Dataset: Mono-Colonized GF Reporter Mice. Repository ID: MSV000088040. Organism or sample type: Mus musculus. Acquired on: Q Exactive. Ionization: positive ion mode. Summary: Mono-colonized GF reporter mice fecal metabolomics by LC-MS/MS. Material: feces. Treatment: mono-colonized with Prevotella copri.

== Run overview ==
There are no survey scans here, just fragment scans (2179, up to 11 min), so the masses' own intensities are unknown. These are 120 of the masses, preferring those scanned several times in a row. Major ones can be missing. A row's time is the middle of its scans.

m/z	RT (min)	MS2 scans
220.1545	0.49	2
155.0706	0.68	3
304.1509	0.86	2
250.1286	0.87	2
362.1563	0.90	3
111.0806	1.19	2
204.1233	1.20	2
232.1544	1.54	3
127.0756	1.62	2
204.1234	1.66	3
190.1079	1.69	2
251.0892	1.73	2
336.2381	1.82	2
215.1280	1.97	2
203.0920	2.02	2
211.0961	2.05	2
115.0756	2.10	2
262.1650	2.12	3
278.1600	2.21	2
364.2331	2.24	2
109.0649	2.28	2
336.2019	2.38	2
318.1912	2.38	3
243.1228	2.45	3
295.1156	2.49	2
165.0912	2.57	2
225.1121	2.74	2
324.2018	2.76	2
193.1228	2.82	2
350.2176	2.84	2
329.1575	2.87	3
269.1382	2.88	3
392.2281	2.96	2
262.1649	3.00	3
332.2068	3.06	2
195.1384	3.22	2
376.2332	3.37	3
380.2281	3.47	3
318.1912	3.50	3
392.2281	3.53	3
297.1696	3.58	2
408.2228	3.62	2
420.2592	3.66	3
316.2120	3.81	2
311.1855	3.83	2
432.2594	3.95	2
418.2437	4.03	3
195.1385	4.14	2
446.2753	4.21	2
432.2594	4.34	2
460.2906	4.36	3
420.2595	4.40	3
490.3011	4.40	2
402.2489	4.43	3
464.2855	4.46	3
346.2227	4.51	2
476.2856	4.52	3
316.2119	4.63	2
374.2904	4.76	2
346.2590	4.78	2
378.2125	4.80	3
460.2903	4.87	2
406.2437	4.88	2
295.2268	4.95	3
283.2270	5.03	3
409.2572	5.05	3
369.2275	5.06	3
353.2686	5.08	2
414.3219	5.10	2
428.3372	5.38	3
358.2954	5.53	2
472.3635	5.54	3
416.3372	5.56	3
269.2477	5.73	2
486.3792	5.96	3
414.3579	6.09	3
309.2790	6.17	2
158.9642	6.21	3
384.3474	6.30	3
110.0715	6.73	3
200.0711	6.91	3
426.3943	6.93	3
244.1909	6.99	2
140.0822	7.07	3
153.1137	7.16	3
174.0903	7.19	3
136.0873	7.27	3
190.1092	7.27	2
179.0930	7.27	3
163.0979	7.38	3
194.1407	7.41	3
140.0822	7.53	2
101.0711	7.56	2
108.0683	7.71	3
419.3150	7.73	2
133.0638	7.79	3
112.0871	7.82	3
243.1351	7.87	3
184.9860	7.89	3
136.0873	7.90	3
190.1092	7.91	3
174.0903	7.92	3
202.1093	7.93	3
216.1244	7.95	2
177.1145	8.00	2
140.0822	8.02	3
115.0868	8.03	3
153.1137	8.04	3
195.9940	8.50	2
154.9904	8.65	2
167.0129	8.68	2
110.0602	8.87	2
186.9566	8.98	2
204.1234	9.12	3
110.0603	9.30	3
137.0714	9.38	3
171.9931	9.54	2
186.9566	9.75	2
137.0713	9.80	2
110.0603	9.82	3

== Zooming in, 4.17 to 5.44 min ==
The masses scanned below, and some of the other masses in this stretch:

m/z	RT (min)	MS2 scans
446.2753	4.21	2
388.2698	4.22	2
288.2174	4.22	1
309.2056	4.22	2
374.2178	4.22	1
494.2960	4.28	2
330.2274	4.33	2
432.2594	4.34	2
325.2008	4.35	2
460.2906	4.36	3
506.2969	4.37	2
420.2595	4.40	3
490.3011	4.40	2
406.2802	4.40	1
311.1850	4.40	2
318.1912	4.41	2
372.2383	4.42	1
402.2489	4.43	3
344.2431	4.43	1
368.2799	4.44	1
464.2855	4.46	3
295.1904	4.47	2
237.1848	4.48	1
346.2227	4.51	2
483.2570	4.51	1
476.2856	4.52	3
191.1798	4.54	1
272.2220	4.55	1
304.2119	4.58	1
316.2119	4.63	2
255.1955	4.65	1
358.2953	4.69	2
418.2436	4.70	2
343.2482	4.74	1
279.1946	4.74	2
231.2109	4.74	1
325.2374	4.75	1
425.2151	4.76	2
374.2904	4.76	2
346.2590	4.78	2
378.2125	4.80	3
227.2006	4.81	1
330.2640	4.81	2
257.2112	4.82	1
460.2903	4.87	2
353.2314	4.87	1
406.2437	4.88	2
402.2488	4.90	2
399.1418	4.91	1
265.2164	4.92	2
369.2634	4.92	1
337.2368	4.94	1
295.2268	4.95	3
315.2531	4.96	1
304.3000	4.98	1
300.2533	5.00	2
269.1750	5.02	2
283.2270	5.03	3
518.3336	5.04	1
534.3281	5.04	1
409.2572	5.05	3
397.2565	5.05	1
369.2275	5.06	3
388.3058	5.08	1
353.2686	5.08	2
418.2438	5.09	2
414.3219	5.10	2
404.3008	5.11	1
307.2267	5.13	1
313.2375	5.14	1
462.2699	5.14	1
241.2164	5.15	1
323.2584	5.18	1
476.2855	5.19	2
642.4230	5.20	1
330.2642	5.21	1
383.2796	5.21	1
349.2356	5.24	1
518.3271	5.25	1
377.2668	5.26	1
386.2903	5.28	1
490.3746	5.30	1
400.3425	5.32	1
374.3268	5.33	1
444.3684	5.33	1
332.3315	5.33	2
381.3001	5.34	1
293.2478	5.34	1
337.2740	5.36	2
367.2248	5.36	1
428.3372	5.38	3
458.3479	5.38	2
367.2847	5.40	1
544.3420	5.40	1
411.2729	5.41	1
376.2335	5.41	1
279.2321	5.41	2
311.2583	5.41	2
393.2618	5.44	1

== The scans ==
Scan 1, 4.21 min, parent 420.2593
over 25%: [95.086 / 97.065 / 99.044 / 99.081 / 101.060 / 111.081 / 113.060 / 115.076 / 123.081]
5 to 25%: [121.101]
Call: Ion C20H38NO8+, likely [M+NH4]+ of C20H34O8; structure open.
Peak formulas, by exact mass: 95.086 = C7H11+; 97.065 = C6H9O+; 99.044 = C5H7O2+; 99.081 = C6H11O+; 101.060 = C5H9O2+; 111.081 = C7H11O+; 113.060 = C6H9O2+; 115.076 = C6H11O2+

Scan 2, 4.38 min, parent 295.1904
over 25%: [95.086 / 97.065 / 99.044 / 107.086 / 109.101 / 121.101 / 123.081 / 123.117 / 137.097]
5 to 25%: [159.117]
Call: Composition C17H27O4+; not identified further.
Peak formulas, by exact mass: 95.086 = C7H11+; 97.065 = C6H9O+; 99.044 = C5H7O2+; 107.086 = C8H11+; 109.101 = C8H13+; 123.117 = C9H15+; 159.117 = C12H15+

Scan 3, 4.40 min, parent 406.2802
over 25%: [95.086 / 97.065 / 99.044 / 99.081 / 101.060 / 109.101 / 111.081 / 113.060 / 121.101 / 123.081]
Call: Ion C20H40NO7+, likely [M+NH4]+ of C20H36O7; structure open.
Peak formulas, by exact mass: 95.086 = C7H11+; 97.065 = C6H9O+; 99.044 = C5H7O2+; 99.081 = C6H11O+; 101.060 = C5H9O2+; 109.101 = C8H13+; 111.081 = C7H11O+; 113.060 = C6H9O2+

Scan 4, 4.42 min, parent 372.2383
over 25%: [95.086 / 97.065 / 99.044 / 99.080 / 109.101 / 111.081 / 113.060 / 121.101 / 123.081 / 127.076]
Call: Composition C19H34NO6+; not identified further.
Peak formulas, by exact mass: 95.086 = C7H11+; 97.065 = C6H9O+; 99.044 = C5H7O2+; 99.080 = C6H11O+; 109.101 = C8H13+; 111.081 = C7H11O+; 113.060 = C6H9O2+; 127.076 = C7H11O2+

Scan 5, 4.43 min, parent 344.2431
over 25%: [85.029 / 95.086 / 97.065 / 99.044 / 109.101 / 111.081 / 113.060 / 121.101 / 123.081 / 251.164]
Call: Lipid: CAR 11:1;O (C18H33NO5, [M+H]+). The places of the oxygens and of any double bond are not determined.
Peak formulas, by exact mass: 85.029 = C4H5O2+; 95.086 = C7H11+; 97.065 = C6H9O+; 99.044 = C5H7O2+; 109.101 = C8H13+; 111.081 = C7H11O+; 113.060 = C6H9O2+; 251.164 = C15H23O3+

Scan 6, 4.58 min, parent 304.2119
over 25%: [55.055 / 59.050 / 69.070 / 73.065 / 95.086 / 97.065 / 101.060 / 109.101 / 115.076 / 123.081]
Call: Best ion formula, uncertain: C15H30NO5+.
Peak formulas, by exact mass: 55.055 = C4H7+; 59.050 = C3H7O+; 69.070 = C5H9+; 73.065 = C4H9O+; 95.086 = C7H11+; 97.065 = C6H9O+; 101.060 = C5H9O2+; 109.101 = C8H13+; 115.076 = C6H11O2+

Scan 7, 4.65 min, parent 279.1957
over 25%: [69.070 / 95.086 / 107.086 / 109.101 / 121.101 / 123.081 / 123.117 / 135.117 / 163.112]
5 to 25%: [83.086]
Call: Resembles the [M+H]+ spectrum of b-Caryophyllene oxide (C=C1CCC2OC2(C)CCC2C1CC2(C)C, m/z 221.1900); the precursor differs by +C2H2O2. Likely C17H26O3, observed as [M+H]+. The formula is firmer than the structure.
Peak formulas, by exact mass: 69.070 = C5H9+; 83.086 = C6H11+; 95.086 = C7H11+; 107.086 = C8H11+; 109.101 = C8H13+; 123.117 = C9H15+; 135.117 = C10H15+

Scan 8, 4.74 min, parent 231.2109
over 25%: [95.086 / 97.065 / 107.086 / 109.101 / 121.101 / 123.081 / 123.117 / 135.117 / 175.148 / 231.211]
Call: Composition C17H27+; not identified further.
Peak formulas, by exact mass: 95.086 = C7H11+; 107.086 = C8H11+; 109.101 = C8H13+; 123.117 = C9H15+; 135.117 = C10H15+ (C7H12 lost); 175.148 = C13H19+ (C4H8 lost); 231.211 = C17H27+ precursor
Possible structures for C17H28O [M+H-H2O]+ (probability): OC1(C2CCC3CCCCC3C2)C2CCCCC21, p=0.10; 8-(cyclohepten-1-yl)spiro[4.5]decan-8-ol, OC1(C2=CCCCCC2)CCC2(CCCC2)CC1, p=0.05; di(cycloocten-1-yl)methanol, OC(C1=CCCCCCC1)C1=CCCCCCC1, p=0.04; other, p=0.81

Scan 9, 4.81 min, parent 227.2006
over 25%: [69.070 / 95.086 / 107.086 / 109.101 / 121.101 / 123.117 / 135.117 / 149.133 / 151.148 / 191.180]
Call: Composition C14H27O2+; not identified further.
Peak formulas, by exact mass: 69.070 = C5H9+; 95.086 = C7H11+; 107.086 = C8H11+; 109.101 = C8H13+; 123.117 = C9H15+; 149.133 = C11H17+; 151.148 = C11H19+ (C3H8O2 lost); 191.180 = C14H23+ (2 H2O lost)

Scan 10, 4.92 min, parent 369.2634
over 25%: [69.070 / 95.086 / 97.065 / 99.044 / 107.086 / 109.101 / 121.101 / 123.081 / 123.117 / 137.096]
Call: Ion C21H37O5+, likely [M+H]+ of C21H36O5; structure open.
Peak formulas, by exact mass: 69.070 = C5H9+; 95.086 = C7H11+; 97.065 = C6H9O+; 99.044 = C5H7O2+; 107.086 = C8H11+; 109.101 = C8H13+; 123.117 = C9H15+

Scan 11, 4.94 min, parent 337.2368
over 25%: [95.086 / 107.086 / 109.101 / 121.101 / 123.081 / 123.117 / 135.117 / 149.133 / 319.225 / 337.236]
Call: Composition C20H33O4+; not identified further.
Peak formulas, by exact mass: 95.086 = C7H11+; 107.086 = C8H11+; 109.101 = C8H13+; 123.117 = C9H15+; 135.117 = C10H15+; 149.133 = C11H17+; 337.236 = C20H33O4+ precursor

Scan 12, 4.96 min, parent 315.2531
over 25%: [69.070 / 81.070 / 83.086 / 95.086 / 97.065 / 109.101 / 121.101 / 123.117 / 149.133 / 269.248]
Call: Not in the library, but it fragments like FA 18:2;O offset by +18.0106 = +H2O. Ion formula C18H35O4+. The scaffold is a hypothesis.
Peak formulas, by exact mass: 69.070 = C5H9+; 81.070 = C6H9+; 83.086 = C6H11+; 95.086 = C7H11+; 97.065 = C6H9O+; 109.101 = C8H13+; 123.117 = C9H15+; 149.133 = C11H17+

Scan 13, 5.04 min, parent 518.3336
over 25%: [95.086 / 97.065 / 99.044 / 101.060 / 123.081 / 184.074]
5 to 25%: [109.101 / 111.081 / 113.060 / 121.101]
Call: Candidate ion formulas, none certain: C27H52NO4S2+ 0.12. Small ions: 113.060 C6H9O2+, 111.081 C7H11O+, 109.101 C8H13+, 101.060 C5H9O2+, 99.044 C5H7O2+, 97.065 C6H9O+, 95.086 C7H11+.

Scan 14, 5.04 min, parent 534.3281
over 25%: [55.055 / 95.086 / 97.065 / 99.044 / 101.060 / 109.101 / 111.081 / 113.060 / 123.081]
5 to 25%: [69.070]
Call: Best ion formula, uncertain: C26H49N2O7S+. What was isolated is the M+1 isotope of that ion.

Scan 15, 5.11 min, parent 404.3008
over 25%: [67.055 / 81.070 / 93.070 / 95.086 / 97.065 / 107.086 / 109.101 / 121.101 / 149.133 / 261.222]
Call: Ion C21H42NO6+, likely [M+NH4]+ of C21H38O6; structure open.
Peak formulas, by exact mass: 67.055 = C5H7+; 81.070 = C6H9+; 93.070 = C7H9+; 95.086 = C7H11+; 97.065 = C6H9O+; 107.086 = C8H11+; 109.101 = C8H13+; 149.133 = C11H17+; 261.222 = C18H29O+

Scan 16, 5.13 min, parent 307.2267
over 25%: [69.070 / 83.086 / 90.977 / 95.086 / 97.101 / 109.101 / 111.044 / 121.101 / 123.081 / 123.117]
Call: Level 3: related to FA 18:4, with +CH2O (+30.0106 Da). Ion C19H31O3+, neutral C19H30O3. The formula is firmer than the structure.
Peak formulas, by exact mass: 69.070 = C5H9+; 83.086 = C6H11+; 95.086 = C7H11+; 97.101 = C7H13+; 109.101 = C8H13+; 111.044 = C6H7O2+; 123.117 = C9H15+

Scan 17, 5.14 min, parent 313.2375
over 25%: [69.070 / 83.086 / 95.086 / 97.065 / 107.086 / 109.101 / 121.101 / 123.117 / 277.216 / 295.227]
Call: Level 3: related to FA 18:3;O, with +H2O (+18.0106 Da). Ion formula C18H33O4+. Treat the relationship as a lead only.
Peak formulas, by exact mass: 69.070 = C5H9+; 83.086 = C6H11+; 95.086 = C7H11+; 97.065 = C6H9O+; 107.086 = C8H11+; 109.101 = C8H13+; 123.117 = C9H15+; 277.216 = C18H29O2+ (2 H2O lost); 295.227 = C18H31O3+ (H2O lost)

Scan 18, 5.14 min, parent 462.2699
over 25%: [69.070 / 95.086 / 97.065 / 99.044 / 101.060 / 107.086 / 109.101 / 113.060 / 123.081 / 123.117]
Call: Candidate ion formulas, none certain: C22H40NO9+ 0.82. Under C22H40NO9+: peaks explained: 123.117 C9H15+, 113.060 C6H9O2+, 109.101 C8H13+, 107.086 C8H11+, 101.060 C5H9O2+, 99.044 C5H7O2+, 97.065 C6H9O+, 95.086 C7H11+, 69.070 C5H9+.

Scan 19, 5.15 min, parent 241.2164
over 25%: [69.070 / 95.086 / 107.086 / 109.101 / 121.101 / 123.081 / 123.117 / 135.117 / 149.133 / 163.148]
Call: Composition C15H29O2+; not identified further.
Peak formulas, by exact mass: 69.070 = C5H9+; 95.086 = C7H11+; 107.086 = C8H11+; 109.101 = C8H13+; 123.117 = C9H15+; 163.148 = C12H19+

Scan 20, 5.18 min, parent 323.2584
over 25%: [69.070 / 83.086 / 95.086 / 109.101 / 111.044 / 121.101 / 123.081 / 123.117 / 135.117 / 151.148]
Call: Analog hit: FA 18:3;O | [M+H]+ | delta +28.0313 | +C2H4. Ion C20H35O3+, neutral C20H34O3. Treat the relationship as a lead only.
Peak formulas, by exact mass: 69.070 = C5H9+; 83.086 = C6H11+; 95.086 = C7H11+; 109.101 = C8H13+; 123.117 = C9H15+; 135.117 = C10H15+; 151.148 = C11H19+

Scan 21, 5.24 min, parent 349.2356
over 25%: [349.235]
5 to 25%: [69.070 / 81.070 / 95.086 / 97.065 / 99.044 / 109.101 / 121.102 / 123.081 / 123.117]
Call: Ion C19H34NaO4+, likely [M+Na]+ of C19H34O4; structure open. This ion alone may not settle the call.
Peak formulas, by exact mass: 69.070 = C5H9+; 81.070 = C6H9+; 95.086 = C7H11+; 97.065 = C6H9O+; 99.044 = C5H7O2+; 109.101 = C8H13+; 123.117 = C9H15+; 349.235 = C19H34NaO4+ precursor

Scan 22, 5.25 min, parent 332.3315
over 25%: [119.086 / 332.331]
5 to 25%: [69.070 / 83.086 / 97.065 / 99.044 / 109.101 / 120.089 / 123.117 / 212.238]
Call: [M]+ of C23H42N; a weak lead is dodecyl-[(4-ethylphenyl)methyl]-dimethylazanium, CCCCCCCCCCCC[N+](C)(C)Cc1ccc(CC)cc1 or something close to it.
Peak formulas, by exact mass: 69.070 = C5H9+; 83.086 = C6H11+; 109.101 = C8H13+; 119.086 = C9H11+; 123.117 = C9H15+; 212.238 = C14H30N+; 332.331 = C23H42N+ precursor
Possible structures for C23H42N [M]+ (probability): dodecyl-[(4-ethylphenyl)methyl]-dimethylazanium, CCCCCCCCCCCC[N+](C)(C)Cc1ccc(CC)cc1, p=0.35; other, p=0.65

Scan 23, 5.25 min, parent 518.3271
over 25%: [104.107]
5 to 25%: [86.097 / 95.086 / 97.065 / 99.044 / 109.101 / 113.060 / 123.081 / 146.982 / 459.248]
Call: Candidate ion formulas, none certain: C33H44NO4+ 0.55. Under C33H44NO4+: fragment formulas: 113.060 C6H9O2+, 109.101 C8H13+, 104.107 C5H14NO+, 99.044 C5H7O2+, 97.065 C6H9O+, 95.086 C7H11+, 86.097 C5H12N+.

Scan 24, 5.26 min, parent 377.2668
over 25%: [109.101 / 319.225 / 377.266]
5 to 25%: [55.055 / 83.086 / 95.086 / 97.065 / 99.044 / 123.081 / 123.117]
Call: Ion C21H38NaO4+, likely [M+Na]+ of C21H38O4; structure open. A better scan would help confirm this.
Peak formulas, by exact mass: 55.055 = C4H7+; 83.086 = C6H11+; 95.086 = C7H11+; 97.065 = C6H9O+; 99.044 = C5H7O2+; 109.101 = C8H13+; 123.117 = C9H15+; 319.225 = C18H32NaO3+ (C3H6O lost); 377.266 = C21H38NaO4+ precursor

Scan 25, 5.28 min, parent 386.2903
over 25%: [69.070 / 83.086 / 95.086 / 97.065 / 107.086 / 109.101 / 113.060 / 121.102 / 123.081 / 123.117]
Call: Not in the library, but it fragments like a known compound (CCCCCCCCCCCCCCC(=O)NC(CCC(=O)O)C(=O)O) offset by +14.0157 = +CH2. Likely C21H39NO5, observed as [M+H]+. The link is tentative.
Peak formulas, by exact mass: 69.070 = C5H9+; 83.086 = C6H11+; 95.086 = C7H11+; 97.065 = C6H9O+; 107.086 = C8H11+; 109.101 = C8H13+; 113.060 = C6H9O2+; 123.117 = C9H15+

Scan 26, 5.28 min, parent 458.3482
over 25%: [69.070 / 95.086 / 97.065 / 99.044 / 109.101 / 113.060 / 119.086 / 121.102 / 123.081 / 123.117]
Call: Composition C25H48NO6+; not identified further.
Peak formulas, by exact mass: 69.070 = C5H9+; 95.086 = C7H11+; 97.065 = C6H9O+; 99.044 = C5H7O2+; 109.101 = C8H13+; 113.060 = C6H9O2+; 119.086 = C9H11+; 123.117 = C9H15+

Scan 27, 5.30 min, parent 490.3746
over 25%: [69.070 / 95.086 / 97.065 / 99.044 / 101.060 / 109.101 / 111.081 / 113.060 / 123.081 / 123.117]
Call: Ion C26H52NO7+, likely [M+NH4]+ of C26H48O7; structure open.
Peak formulas, by exact mass: 69.070 = C5H9+; 95.086 = C7H11+; 97.065 = C6H9O+; 99.044 = C5H7O2+; 101.060 = C5H9O2+; 109.101 = C8H13+; 111.081 = C7H11O+; 113.060 = C6H9O2+; 123.117 = C9H15+

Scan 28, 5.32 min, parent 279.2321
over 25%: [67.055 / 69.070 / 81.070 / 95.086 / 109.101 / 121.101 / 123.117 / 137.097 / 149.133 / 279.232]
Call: [M+H]+ of C18H30O2. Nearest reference: FA 18:3; the fit is partial. Double-bond position and branching are not determined.
Peak formulas, by exact mass: 67.055 = C5H7+; 69.070 = C5H9+; 81.070 = C6H9+; 95.086 = C7H11+; 109.101 = C8H13+; 123.117 = C9H15+; 149.133 = C11H17+; 279.232 = C18H31O2+ precursor

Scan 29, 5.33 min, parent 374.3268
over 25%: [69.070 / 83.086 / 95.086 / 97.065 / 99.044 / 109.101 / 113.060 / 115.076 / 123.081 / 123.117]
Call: Ion C21H44NO4+, likely [M+NH4]+ of C21H40O4; structure open.
Peak formulas, by exact mass: 69.070 = C5H9+; 83.086 = C6H11+; 95.086 = C7H11+; 97.065 = C6H9O+; 99.044 = C5H7O2+; 109.101 = C8H13+; 113.060 = C6H9O2+; 115.076 = C6H11O2+; 123.117 = C9H15+

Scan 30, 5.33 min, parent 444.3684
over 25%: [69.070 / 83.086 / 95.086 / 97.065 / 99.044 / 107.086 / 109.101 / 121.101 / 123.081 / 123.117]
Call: Composition C25H50NO5+; not identified further.
Peak formulas, by exact mass: 69.070 = C5H9+; 83.086 = C6H11+; 95.086 = C7H11+; 97.065 = C6H9O+; 99.044 = C5H7O2+; 107.086 = C8H11+; 109.101 = C8H13+; 123.117 = C9H15+

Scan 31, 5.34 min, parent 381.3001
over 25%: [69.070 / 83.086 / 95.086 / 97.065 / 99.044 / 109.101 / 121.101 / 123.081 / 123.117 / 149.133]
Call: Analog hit: MG 18:1 | [M+H-H2O]+ | delta +42.0106 | +C2H2O. That gives C23H41O4+. Treat the relationship as a lead only.
Peak formulas, by exact mass: 69.070 = C5H9+; 83.086 = C6H11+; 95.086 = C7H11+; 97.065 = C6H9O+; 99.044 = C5H7O2+; 109.101 = C8H13+; 123.117 = C9H15+; 149.133 = C11H17+

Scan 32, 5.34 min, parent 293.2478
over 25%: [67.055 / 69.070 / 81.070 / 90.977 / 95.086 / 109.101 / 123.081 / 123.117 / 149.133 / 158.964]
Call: Composition C19H33O2+; not identified further.
Peak formulas, by exact mass: 67.055 = C5H7+; 69.070 = C5H9+; 81.070 = C6H9+; 95.086 = C7H11+; 109.101 = C8H13+; 123.117 = C9H15+; 149.133 = C11H17+

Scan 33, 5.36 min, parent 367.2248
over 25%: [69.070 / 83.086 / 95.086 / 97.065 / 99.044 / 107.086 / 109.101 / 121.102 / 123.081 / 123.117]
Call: Best ion formula, uncertain: C19H36KO4+. This ion alone may not settle the call.
Peak formulas, by exact mass: 69.070 = C5H9+; 83.086 = C6H11+; 95.086 = C7H11+; 97.065 = C6H9O+; 99.044 = C5H7O2+; 107.086 = C8H11+; 109.101 = C8H13+; 123.117 = C9H15+

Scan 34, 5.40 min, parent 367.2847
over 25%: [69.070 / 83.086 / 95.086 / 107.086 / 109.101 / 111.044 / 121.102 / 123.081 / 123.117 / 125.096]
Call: Composition C22H39O4+; not identified further.
Peak formulas, by exact mass: 69.070 = C5H9+; 83.086 = C6H11+; 95.086 = C7H11+; 107.086 = C8H11+; 109.101 = C8H13+; 111.044 = C6H7O2+; 123.117 = C9H15+

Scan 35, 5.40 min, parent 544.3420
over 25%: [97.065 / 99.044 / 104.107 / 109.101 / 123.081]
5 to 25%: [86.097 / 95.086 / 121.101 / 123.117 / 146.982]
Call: Best ion formula, uncertain: C28H51NO7P+. This spectrum alone may not be enough to confirm it.
Peak formulas, by exact mass: 86.097 = C5H12N+; 95.086 = C7H11+; 97.065 = C6H9O+; 99.044 = C5H7O2+; 104.107 = C5H14NO+; 109.101 = C8H13+; 123.117 = C9H15+

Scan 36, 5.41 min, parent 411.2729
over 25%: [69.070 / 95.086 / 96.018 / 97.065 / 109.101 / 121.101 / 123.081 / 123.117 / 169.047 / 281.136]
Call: Best ion formula, uncertain: C21H40NaO6+. This ion alone may not settle the call.
Peak formulas, by exact mass: 69.070 = C5H9+; 95.086 = C7H11+; 97.065 = C6H9O+; 109.101 = C8H13+; 123.117 = C9H15+; 169.047 = C6H10NaO4+; 281.136 = C13H22NaO5+

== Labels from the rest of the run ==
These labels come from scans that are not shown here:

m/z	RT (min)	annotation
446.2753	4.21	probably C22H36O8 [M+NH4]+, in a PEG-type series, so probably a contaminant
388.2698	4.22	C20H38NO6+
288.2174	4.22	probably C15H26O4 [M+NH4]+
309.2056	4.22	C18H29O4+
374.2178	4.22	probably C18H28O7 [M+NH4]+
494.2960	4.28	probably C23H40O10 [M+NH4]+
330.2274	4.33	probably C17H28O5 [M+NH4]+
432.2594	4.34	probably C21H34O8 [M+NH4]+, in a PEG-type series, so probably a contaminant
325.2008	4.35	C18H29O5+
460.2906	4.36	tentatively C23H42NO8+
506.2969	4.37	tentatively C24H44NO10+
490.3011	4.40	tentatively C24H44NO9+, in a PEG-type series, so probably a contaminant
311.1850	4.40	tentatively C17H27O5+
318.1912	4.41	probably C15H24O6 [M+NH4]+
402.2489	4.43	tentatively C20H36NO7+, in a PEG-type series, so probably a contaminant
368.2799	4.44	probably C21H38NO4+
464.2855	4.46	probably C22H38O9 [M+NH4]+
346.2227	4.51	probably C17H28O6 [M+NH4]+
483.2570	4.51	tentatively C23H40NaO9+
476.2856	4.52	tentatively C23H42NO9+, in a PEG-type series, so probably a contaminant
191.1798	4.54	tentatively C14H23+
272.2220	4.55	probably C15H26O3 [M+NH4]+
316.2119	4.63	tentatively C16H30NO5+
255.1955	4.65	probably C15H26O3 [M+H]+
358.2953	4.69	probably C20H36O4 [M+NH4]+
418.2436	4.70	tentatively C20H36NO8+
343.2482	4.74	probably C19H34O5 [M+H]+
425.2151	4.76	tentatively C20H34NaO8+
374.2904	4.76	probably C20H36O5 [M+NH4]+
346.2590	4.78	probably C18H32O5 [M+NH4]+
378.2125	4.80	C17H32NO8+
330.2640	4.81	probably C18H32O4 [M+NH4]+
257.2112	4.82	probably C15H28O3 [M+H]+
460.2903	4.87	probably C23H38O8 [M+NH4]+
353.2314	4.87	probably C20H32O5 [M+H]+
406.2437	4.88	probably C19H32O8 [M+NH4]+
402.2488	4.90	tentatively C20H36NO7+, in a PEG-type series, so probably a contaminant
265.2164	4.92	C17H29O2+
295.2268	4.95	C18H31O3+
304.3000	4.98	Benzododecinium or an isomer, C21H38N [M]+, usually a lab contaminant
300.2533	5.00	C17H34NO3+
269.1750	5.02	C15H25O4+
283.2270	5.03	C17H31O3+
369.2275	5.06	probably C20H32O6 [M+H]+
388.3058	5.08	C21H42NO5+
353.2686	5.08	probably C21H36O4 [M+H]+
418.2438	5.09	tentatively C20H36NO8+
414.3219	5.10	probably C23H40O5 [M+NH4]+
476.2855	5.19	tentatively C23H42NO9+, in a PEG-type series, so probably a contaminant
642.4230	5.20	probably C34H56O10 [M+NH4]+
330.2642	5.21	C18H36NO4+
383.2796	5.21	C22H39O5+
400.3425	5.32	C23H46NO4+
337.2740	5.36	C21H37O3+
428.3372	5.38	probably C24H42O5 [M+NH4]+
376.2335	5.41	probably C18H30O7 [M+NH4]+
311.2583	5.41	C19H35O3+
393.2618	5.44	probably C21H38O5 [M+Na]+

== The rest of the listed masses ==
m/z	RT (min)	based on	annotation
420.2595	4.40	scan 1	probably C20H34O8 [M+NH4]+
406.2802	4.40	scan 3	probably C20H36O7 [M+NH4]+
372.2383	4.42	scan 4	C19H34NO6+
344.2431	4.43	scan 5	CAR 11:1;O, C18H33NO5 [M+H]+
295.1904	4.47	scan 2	C17H27O4+
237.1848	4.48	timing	probably [M+H-H2O]+ of the molecule that gives 272.2220 (C15H26O3)
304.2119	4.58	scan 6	tentatively C15H30NO5+
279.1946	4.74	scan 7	probably C17H26O3 [M+H]+
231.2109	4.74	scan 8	C17H27+
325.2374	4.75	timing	probably [M+H-H2O]+ of the molecule that gives 343.2482 (C19H34O5)
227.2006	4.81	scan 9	C14H27O2+
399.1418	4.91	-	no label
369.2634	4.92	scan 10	probably C21H36O5 [M+H]+
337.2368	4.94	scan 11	C20H33O4+
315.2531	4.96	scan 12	C18H35O4+
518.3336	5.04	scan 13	no label
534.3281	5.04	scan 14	perhaps an isotope peak of C26H49N2O7S+, in a PEG-type series, so probably a contaminant
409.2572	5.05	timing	probably [M+Na]+ of the molecule that gives 404.3008 (C21H38O6)
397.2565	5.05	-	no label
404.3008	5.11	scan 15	probably C21H38O6 [M+NH4]+
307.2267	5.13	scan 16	C19H31O3+
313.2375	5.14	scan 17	C18H33O4+
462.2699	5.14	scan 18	no label
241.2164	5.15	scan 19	C15H29O2+
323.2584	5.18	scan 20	probably C20H34O3 [M+H]+
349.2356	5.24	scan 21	probably C19H34O4 [M+Na]+
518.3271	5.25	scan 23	no label
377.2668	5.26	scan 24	probably C21H38O4 [M+Na]+
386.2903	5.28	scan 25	probably C21H39NO5 [M+H]+
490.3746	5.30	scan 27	probably C26H48O7 [M+NH4]+
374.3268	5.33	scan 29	probably C21H40O4 [M+NH4]+
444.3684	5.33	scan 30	C25H50NO5+
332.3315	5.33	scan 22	tentatively dodecyl-[(4-ethylphenyl)methyl]-dimethylazanium or an isomer, C23H42N [M]+, usually a lab contaminant
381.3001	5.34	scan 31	C23H41O4+
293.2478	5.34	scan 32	C19H33O2+
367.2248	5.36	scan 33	tentatively C19H36KO4+
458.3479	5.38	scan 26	C25H48NO6+
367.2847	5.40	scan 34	C22H39O4+
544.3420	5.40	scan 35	tentatively C28H51NO7P+
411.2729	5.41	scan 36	tentatively C21H40NaO6+
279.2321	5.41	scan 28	tentatively FA 18:3 or an isomer, C18H30O2 [M+H]+

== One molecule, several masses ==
- At 4.55 min, 2 masses probably come from one molecule, C15H26O3: 272.2220 [M+NH4]+ and 237.1848 [M+H-H2O]+.
- At 4.74 min, 2 masses probably come from one molecule, C19H34O5: 343.2482 [M+H]+ and 325.2374 [M+H-H2O]+.
- At 5.11 min, 2 masses probably come from one molecule, C21H38O6: 404.3008 [M+NH4]+ and 409.2572 [M+Na]+.